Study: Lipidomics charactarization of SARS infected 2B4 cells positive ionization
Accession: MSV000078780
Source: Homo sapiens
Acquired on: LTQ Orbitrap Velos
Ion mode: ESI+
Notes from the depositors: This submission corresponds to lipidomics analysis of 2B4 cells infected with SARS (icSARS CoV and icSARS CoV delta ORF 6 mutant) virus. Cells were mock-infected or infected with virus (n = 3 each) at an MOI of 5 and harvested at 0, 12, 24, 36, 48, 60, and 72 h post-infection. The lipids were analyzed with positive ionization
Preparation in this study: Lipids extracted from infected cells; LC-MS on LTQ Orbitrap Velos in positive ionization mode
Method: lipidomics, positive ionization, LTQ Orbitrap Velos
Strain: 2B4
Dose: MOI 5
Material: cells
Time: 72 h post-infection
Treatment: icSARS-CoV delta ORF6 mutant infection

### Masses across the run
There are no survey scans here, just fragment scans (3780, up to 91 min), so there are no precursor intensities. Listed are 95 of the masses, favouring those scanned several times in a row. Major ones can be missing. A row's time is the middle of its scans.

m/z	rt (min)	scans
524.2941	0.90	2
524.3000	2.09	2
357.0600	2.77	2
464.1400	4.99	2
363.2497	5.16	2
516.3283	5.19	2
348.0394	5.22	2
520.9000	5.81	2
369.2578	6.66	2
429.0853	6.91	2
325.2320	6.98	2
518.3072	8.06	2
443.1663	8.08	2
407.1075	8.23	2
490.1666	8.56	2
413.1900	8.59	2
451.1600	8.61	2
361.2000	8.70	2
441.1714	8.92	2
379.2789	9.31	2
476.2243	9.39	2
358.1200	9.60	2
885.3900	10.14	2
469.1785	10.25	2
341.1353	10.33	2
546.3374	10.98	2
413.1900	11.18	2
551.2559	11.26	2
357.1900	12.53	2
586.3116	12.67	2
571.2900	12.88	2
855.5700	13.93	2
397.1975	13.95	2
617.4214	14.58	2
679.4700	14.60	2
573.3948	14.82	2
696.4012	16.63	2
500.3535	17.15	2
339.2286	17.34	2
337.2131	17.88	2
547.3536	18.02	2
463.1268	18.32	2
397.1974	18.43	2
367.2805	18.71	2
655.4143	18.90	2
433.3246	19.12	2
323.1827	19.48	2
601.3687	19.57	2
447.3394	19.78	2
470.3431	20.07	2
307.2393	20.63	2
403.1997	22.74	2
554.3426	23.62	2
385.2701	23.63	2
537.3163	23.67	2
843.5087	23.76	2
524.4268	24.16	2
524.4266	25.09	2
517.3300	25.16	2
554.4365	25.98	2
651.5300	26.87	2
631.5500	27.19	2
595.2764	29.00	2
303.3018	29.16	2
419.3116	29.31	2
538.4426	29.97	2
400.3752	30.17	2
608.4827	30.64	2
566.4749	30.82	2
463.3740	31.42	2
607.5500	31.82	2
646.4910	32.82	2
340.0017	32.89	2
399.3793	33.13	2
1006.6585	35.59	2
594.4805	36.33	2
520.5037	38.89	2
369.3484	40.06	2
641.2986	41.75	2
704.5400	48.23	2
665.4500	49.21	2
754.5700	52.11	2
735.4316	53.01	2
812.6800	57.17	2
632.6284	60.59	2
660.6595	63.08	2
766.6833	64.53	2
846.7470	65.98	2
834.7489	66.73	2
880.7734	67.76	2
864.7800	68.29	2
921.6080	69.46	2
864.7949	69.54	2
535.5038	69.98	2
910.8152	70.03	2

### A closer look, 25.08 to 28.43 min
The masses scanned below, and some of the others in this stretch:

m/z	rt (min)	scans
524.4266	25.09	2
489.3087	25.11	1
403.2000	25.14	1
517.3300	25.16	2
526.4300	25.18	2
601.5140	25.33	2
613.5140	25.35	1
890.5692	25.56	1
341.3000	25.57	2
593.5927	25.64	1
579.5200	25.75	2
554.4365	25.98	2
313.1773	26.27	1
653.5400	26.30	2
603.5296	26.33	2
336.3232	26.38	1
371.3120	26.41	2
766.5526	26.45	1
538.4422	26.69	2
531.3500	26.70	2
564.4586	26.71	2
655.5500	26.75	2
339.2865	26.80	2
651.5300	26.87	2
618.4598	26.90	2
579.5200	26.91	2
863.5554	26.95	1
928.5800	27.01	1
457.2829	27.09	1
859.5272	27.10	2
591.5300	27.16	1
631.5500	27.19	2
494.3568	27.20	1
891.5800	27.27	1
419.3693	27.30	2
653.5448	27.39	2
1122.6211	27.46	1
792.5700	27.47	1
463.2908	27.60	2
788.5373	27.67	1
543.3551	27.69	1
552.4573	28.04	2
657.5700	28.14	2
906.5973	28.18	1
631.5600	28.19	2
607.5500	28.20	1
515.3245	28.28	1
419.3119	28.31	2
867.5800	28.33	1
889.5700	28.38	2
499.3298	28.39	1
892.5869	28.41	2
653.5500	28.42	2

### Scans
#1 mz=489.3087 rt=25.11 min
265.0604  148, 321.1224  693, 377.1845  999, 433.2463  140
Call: Ion C29H46O4P+, likely [M+H]+ of C29H45O4P; structure open. (p = 0.95). Class: Organic phosphoric acids and derivatives.
Peak formulas, by exact mass: 265.0604 C13H14O4P+; 321.1224 C17H22O4P+; 377.1845 C21H30O4P+; 433.2463 C25H38O4P+ (loss of C4H8)

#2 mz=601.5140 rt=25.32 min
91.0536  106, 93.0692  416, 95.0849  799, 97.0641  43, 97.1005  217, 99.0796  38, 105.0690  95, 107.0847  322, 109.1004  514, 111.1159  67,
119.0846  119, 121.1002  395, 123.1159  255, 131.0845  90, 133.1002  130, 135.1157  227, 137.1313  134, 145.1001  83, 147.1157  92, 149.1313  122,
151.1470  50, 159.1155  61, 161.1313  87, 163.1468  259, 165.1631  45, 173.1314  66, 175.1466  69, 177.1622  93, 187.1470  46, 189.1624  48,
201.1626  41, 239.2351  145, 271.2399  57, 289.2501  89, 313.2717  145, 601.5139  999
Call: Ion C39H69O4+, likely [M+H-H2O]+ of C39H70O5; structure open. (p = 0.96). Class: Glycerolipids.
Peak formulas, by exact mass: 91.0536 C7H7+; 93.0692 C7H9+; 95.0849 C7H11+; 97.0641 C6H9O+; 97.1005 C7H13+; 99.0796 C6H11O+; 105.0690 C8H9+; 107.0847 C8H11+; 109.1004 C8H13+; 111.1159 C8H15+; 119.0846 C9H11+; 121.1002 C9H13+; 123.1159 C9H15+; 131.0845 C10H11+; 133.1002 C10H13+; 135.1157 C10H15+; 137.1313 C10H17+; 145.1001 C11H13+; 147.1157 C11H15+; 149.1313 C11H17+; 151.1470 C11H19+; 159.1155 C12H15+; 161.1313 C12H17+; 163.1468 C12H19+; 165.1631 C12H21+; 173.1314 C13H17+; 175.1466 C13H19+; 177.1622 C13H21+; 187.1470 C14H19+; 189.1624 C14H21+; 201.1626 C15H21+; 239.2351 C16H31O+; 271.2399 C20H31+; 289.2501 C20H33O+; 313.2717 C19H37O3+; 601.5139 C39H69O4+ (precursor)

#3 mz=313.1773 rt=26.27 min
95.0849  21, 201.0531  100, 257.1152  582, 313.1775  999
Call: Composition C20H25O3+; not identified further. (p = 1.00).
Peak formulas, by exact mass: 201.0531 C12H9O3+; 257.1152 C16H17O3+ (loss of C4H8); 313.1775 C20H25O3+ (precursor)

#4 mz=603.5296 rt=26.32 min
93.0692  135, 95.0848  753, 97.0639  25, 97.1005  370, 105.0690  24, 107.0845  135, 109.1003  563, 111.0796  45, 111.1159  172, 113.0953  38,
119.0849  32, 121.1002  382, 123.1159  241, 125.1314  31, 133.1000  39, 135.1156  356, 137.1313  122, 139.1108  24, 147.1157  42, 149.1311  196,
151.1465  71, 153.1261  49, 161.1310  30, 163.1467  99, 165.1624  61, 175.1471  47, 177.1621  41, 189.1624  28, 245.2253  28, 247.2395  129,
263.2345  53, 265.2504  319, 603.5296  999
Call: Ion C39H71O4+, likely [M+H-H2O]+ of C39H72O5; structure open. (p = 0.90). Class: Glycerolipids.
Peak formulas, by exact mass: 93.0692 C7H9+; 95.0848 C7H11+; 97.1005 C7H13+; 107.0845 C8H11+; 109.1003 C8H13+; 111.0796 C7H11O+; 111.1159 C8H15+; 113.0953 C7H13O+; 119.0849 C9H11+; 121.1002 C9H13+; 123.1159 C9H15+; 125.1314 C9H17+; 133.1000 C10H13+; 135.1156 C10H15+; 137.1313 C10H17+; 147.1157 C11H15+; 149.1311 C11H17+; 151.1465 C11H19+; 153.1261 C10H17O+; 161.1310 C12H17+; 163.1467 C12H19+; 165.1624 C12H21+; 175.1471 C13H19+; 177.1621 C13H21+; 247.2395 C18H31+; 263.2345 C18H31O+; 265.2504 C18H33O+; 603.5296 C39H71O4+ (precursor)

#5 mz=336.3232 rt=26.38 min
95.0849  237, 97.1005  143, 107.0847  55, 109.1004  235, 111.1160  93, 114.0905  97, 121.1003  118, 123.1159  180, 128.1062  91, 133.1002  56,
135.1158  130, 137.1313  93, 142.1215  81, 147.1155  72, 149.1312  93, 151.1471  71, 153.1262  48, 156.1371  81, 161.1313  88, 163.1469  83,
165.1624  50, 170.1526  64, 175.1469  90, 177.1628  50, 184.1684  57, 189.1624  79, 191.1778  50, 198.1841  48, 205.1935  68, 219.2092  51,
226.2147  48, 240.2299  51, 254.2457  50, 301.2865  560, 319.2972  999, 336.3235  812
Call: Composition C22H42NO+; not identified further. (p = 0.99).
Peak formulas, by exact mass: 95.0849 C7H11+; 97.1005 C7H13+; 107.0847 C8H11+; 109.1004 C8H13+; 111.1160 C8H15+; 114.0905 C6H12NO+; 121.1003 C9H13+; 123.1159 C9H15+; 128.1062 C7H14NO+; 133.1002 C10H13+; 135.1158 C10H15+; 137.1313 C10H17+; 142.1215 C8H16NO+; 147.1155 C11H15+; 149.1312 C11H17+; 151.1471 C11H19+; 153.1262 C10H17O+; 156.1371 C9H18NO+; 161.1313 C12H17+; 163.1469 C12H19+; 165.1624 C12H21+; 170.1526 C10H20NO+; 175.1469 C13H19+; 177.1628 C13H21+; 184.1684 C11H22NO+; 191.1778 C14H23+; 198.1841 C12H24NO+; 205.1935 C15H25+; 219.2092 C16H27+; 226.2147 C14H28NO+; 240.2299 C15H30NO+ (loss of C7H12); 254.2457 C16H32NO+ (loss of C6H10); 301.2865 C22H37+ (loss of H2O + NH3); 319.2972 C22H39O+ (loss of NH3); 336.3235 C22H42NO+ (precursor)

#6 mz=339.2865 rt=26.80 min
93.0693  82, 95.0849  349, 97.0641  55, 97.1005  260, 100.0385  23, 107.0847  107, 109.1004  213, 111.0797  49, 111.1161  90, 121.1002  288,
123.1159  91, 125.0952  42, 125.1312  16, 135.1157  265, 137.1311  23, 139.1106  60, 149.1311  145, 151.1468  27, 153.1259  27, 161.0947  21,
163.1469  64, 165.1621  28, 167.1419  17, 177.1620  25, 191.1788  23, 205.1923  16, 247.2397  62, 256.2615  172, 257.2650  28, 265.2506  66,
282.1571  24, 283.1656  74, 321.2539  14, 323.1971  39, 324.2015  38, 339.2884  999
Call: Composition C21H39O3+; not identified further. (p = 1.00).
Peak formulas, by exact mass: 93.0693 C7H9+; 95.0849 C7H11+; 97.0641 C6H9O+; 97.1005 C7H13+; 107.0847 C8H11+; 109.1004 C8H13+; 111.0797 C7H11O+; 111.1161 C8H15+; 121.1002 C9H13+; 123.1159 C9H15+; 125.0952 C8H13O+; 125.1312 C9H17+; 135.1157 C10H15+; 137.1311 C10H17+; 139.1106 C9H15O+; 149.1311 C11H17+; 151.1468 C11H19+; 153.1259 C10H17O+; 161.0947 C11H13O+; 163.1469 C12H19+; 165.1621 C12H21+; 167.1419 C11H19O+; 177.1620 C13H21+; 191.1788 C14H23+; 247.2397 C18H31+ (loss of C3H8O3); 265.2506 C18H33O+ (loss of C3H6O2); 339.2884 C21H39O3+ (precursor)

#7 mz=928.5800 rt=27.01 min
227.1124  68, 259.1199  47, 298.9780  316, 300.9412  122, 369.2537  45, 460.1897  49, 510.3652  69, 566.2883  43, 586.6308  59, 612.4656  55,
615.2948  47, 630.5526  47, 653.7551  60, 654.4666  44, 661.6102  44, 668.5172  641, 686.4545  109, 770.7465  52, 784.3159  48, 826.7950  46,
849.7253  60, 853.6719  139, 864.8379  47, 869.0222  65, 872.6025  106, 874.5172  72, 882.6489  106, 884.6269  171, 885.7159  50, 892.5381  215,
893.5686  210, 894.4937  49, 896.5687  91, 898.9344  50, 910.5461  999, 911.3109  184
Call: Tentative composition C47H88NNaO13P+. Another ion of the same compound would help confirm this. (p = 0.53)

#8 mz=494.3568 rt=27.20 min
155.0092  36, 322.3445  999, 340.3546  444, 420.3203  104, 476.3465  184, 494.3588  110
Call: Lipid LPE O-20:1 (C25H52NO6P, [M+H]+); chains and positions are not fixed. (p = 0.91).
Peak formulas, by exact mass: 322.3445 C22H44N+; 340.3546 C22H46NO+; 420.3203 C22H47NO4P+ (loss of C3H6O2); 476.3465 C25H51NO5P+ (loss of H2O); 494.3588 C25H53NO6P+ (precursor)

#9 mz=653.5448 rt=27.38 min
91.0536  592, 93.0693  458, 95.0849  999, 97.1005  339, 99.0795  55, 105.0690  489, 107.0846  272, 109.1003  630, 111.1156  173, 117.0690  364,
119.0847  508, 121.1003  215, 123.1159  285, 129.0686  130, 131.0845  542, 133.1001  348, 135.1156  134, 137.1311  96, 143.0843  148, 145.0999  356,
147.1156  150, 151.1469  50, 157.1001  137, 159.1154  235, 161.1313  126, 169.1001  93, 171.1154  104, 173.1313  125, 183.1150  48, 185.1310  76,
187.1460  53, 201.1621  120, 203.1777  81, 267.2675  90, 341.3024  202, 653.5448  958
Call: Composition C43H73O4+; not identified further. (p = 0.98). Class: Glycerolipids.
Peak formulas, by exact mass: 91.0536 C7H7+; 93.0693 C7H9+; 95.0849 C7H11+; 97.1005 C7H13+; 99.0795 C6H11O+; 105.0690 C8H9+; 107.0846 C8H11+; 109.1003 C8H13+; 111.1156 C8H15+; 117.0690 C9H9+; 119.0847 C9H11+; 121.1003 C9H13+; 123.1159 C9H15+; 129.0686 C10H9+; 131.0845 C10H11+; 133.1001 C10H13+; 135.1156 C10H15+; 137.1311 C10H17+; 143.0843 C11H11+; 145.0999 C11H13+; 147.1156 C11H15+; 151.1469 C11H19+; 157.1001 C12H13+; 159.1154 C12H15+; 161.1313 C12H17+; 169.1001 C13H13+; 171.1154 C13H15+; 173.1313 C13H17+; 183.1150 C14H15+; 185.1310 C14H17+; 187.1460 C14H19+; 201.1621 C15H21+; 203.1777 C15H23+; 341.3024 C21H41O3+; 653.5448 C43H73O4+ (precursor)

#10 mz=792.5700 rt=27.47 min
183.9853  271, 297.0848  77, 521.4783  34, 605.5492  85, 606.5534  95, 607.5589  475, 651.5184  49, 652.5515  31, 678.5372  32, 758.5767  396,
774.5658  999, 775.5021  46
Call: phosphatidylserine; PS 36:0; C42H82NO10P; [M+H]+. Only the total of carbons and double bonds is known.
Peak formulas, by exact mass: 606.5534 C35H77NO4P+; 607.5589 C39H75O4+

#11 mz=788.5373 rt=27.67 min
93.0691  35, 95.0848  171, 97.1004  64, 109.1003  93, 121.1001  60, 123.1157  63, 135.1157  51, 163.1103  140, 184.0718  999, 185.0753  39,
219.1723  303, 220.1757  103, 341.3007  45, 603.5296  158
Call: Ion C42H79NO10P+, likely [M+H]+ of C42H78NO10P; structure open. (p = 0.90). Class: Glycerophospholipids.
Peak formulas, by exact mass: 95.0848 C7H11+; 97.1004 C7H13+; 109.1003 C8H13+; 121.1001 C9H13+; 123.1157 C9H15+; 135.1157 C10H15+; 163.1103 C11H15O+; 184.0718 C5H15NO4P+; 219.1723 C15H23O+; 603.5296 C39H71O4+

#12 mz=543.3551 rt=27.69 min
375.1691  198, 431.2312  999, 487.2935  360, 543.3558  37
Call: Ion C33H52O4P+, likely [M+H]+ of C33H51O4P; structure open. (p = 0.91).
Peak formulas, by exact mass: 375.1691 C21H28O4P+; 431.2312 C25H36O4P+; 487.2935 C29H44O4P+ (loss of C4H8); 543.3558 C33H52O4P+ (precursor)

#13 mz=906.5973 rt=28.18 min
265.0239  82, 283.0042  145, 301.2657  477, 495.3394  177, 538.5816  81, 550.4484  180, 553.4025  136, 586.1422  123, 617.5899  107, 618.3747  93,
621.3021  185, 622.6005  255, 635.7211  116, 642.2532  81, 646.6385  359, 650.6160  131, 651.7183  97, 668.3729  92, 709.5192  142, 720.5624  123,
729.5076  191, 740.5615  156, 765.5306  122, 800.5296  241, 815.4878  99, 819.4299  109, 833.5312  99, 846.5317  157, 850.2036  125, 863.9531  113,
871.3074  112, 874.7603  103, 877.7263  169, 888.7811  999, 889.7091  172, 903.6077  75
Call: Tentative composition C47H89NO13P+. Another ion of the same compound would help confirm this.

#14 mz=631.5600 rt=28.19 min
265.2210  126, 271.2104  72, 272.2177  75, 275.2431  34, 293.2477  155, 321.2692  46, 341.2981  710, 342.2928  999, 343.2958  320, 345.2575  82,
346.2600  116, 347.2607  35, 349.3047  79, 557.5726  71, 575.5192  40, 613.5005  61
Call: Composition C41H75O4+; not identified further. A better scan would help confirm this.

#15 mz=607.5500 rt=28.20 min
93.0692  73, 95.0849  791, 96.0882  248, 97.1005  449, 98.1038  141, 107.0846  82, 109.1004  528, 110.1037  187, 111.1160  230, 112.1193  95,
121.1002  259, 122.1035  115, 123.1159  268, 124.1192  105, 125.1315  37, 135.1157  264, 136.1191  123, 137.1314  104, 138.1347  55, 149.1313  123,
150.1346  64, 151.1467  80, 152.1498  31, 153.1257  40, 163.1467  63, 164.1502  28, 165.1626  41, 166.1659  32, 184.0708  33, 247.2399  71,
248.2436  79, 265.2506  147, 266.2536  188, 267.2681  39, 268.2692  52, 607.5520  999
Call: By mass alone: 165.1626 C12H21+, 163.1467 C12H19+, 151.1467 C11H19+, 149.1313 C11H17+, 137.1314 C10H17+, 135.1157 C10H15+, 123.1159 C9H15+, 121.1002 C9H13+, 111.1160 C8H15+, 109.1004 C8H13+, 107.0846 C8H11+, 97.1005 C7H13+, 95.0849 C7H11+, 93.0692 C7H9+. No formula scored well. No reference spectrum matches.

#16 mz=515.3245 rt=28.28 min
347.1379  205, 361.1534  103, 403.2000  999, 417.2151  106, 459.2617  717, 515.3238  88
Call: Ion C31H48O4P+, likely [M+H]+ of C31H47O4P; structure open. (p = 0.85).
Peak formulas, by exact mass: 347.1379 C19H24O4P+; 361.1534 C20H26O4P+; 403.2000 C23H32O4P+; 417.2151 C24H34O4P+ (loss of C7H14); 459.2617 C27H40O4P+ (loss of C4H8); 515.3238 C31H48O4P+ (precursor)

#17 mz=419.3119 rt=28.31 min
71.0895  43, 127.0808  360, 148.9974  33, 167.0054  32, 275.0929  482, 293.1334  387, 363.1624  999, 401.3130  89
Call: Composition C26H43O4+; not identified further. A better scan would help confirm this. Some main peaks are unassigned, so the spectrum may be mixed.

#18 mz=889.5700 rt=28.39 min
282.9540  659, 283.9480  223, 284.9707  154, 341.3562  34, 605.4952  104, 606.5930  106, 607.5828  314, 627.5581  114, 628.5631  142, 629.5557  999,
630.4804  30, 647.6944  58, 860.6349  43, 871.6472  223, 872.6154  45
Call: Tentative composition C47H86O13P+. A better scan would help confirm this.

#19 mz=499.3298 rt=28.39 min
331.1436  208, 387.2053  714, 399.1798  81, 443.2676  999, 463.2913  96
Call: Mass differences fit C4H8 to 443.2676. Tentative formulas, best first: C31H48O3P+ 0.11. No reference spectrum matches.

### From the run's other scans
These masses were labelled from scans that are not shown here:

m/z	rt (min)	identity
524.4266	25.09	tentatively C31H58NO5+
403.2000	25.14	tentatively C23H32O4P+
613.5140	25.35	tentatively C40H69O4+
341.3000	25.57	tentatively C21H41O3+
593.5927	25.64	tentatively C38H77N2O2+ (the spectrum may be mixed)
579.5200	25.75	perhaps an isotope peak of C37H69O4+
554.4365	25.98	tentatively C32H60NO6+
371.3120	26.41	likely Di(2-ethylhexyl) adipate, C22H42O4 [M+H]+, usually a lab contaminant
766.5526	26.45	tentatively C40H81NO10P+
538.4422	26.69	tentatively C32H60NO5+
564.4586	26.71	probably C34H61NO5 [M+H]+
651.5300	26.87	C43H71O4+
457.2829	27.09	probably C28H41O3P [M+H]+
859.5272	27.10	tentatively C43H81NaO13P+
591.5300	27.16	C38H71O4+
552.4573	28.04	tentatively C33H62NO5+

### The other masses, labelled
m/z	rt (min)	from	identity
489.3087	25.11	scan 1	probably C29H45O4P [M+H]+
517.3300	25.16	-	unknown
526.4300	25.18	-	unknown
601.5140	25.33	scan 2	probably C39H70O5 [M+H-H2O]+
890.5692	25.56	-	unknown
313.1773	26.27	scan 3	C20H25O3+
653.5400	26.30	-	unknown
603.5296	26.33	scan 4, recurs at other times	probably C39H72O5 [M+H-H2O]+ (perhaps background, or a peak's tail)
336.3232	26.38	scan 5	C22H42NO+
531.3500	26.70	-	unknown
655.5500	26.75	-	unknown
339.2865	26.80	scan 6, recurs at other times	C21H39O3+ (perhaps background, or a peak's tail)
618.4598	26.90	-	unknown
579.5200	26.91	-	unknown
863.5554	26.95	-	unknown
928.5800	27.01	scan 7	tentatively C47H88NNaO13P+
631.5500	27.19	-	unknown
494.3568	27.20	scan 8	LPE O-20:1, C25H52NO6P [M+H]+
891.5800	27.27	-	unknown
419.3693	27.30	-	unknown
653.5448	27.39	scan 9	C43H73O4+
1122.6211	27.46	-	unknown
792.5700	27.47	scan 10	PS 36:0, C42H82NO10P [M+H]+
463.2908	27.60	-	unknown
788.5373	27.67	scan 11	probably C42H78NO10P [M+H]+
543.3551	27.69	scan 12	probably C33H51O4P [M+H]+
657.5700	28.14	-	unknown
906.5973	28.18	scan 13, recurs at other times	tentatively C47H89NO13P+ (perhaps background, or a peak's tail)
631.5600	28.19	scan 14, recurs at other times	probably C41H75O4+ (perhaps background, or a peak's tail)
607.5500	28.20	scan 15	unknown
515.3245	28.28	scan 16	probably C31H47O4P [M+H]+
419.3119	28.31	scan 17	probably C26H43O4+ (the spectrum may be mixed)
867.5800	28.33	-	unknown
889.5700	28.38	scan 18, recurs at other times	tentatively C47H86O13P+ (perhaps background, or a peak's tail)
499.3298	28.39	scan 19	unknown
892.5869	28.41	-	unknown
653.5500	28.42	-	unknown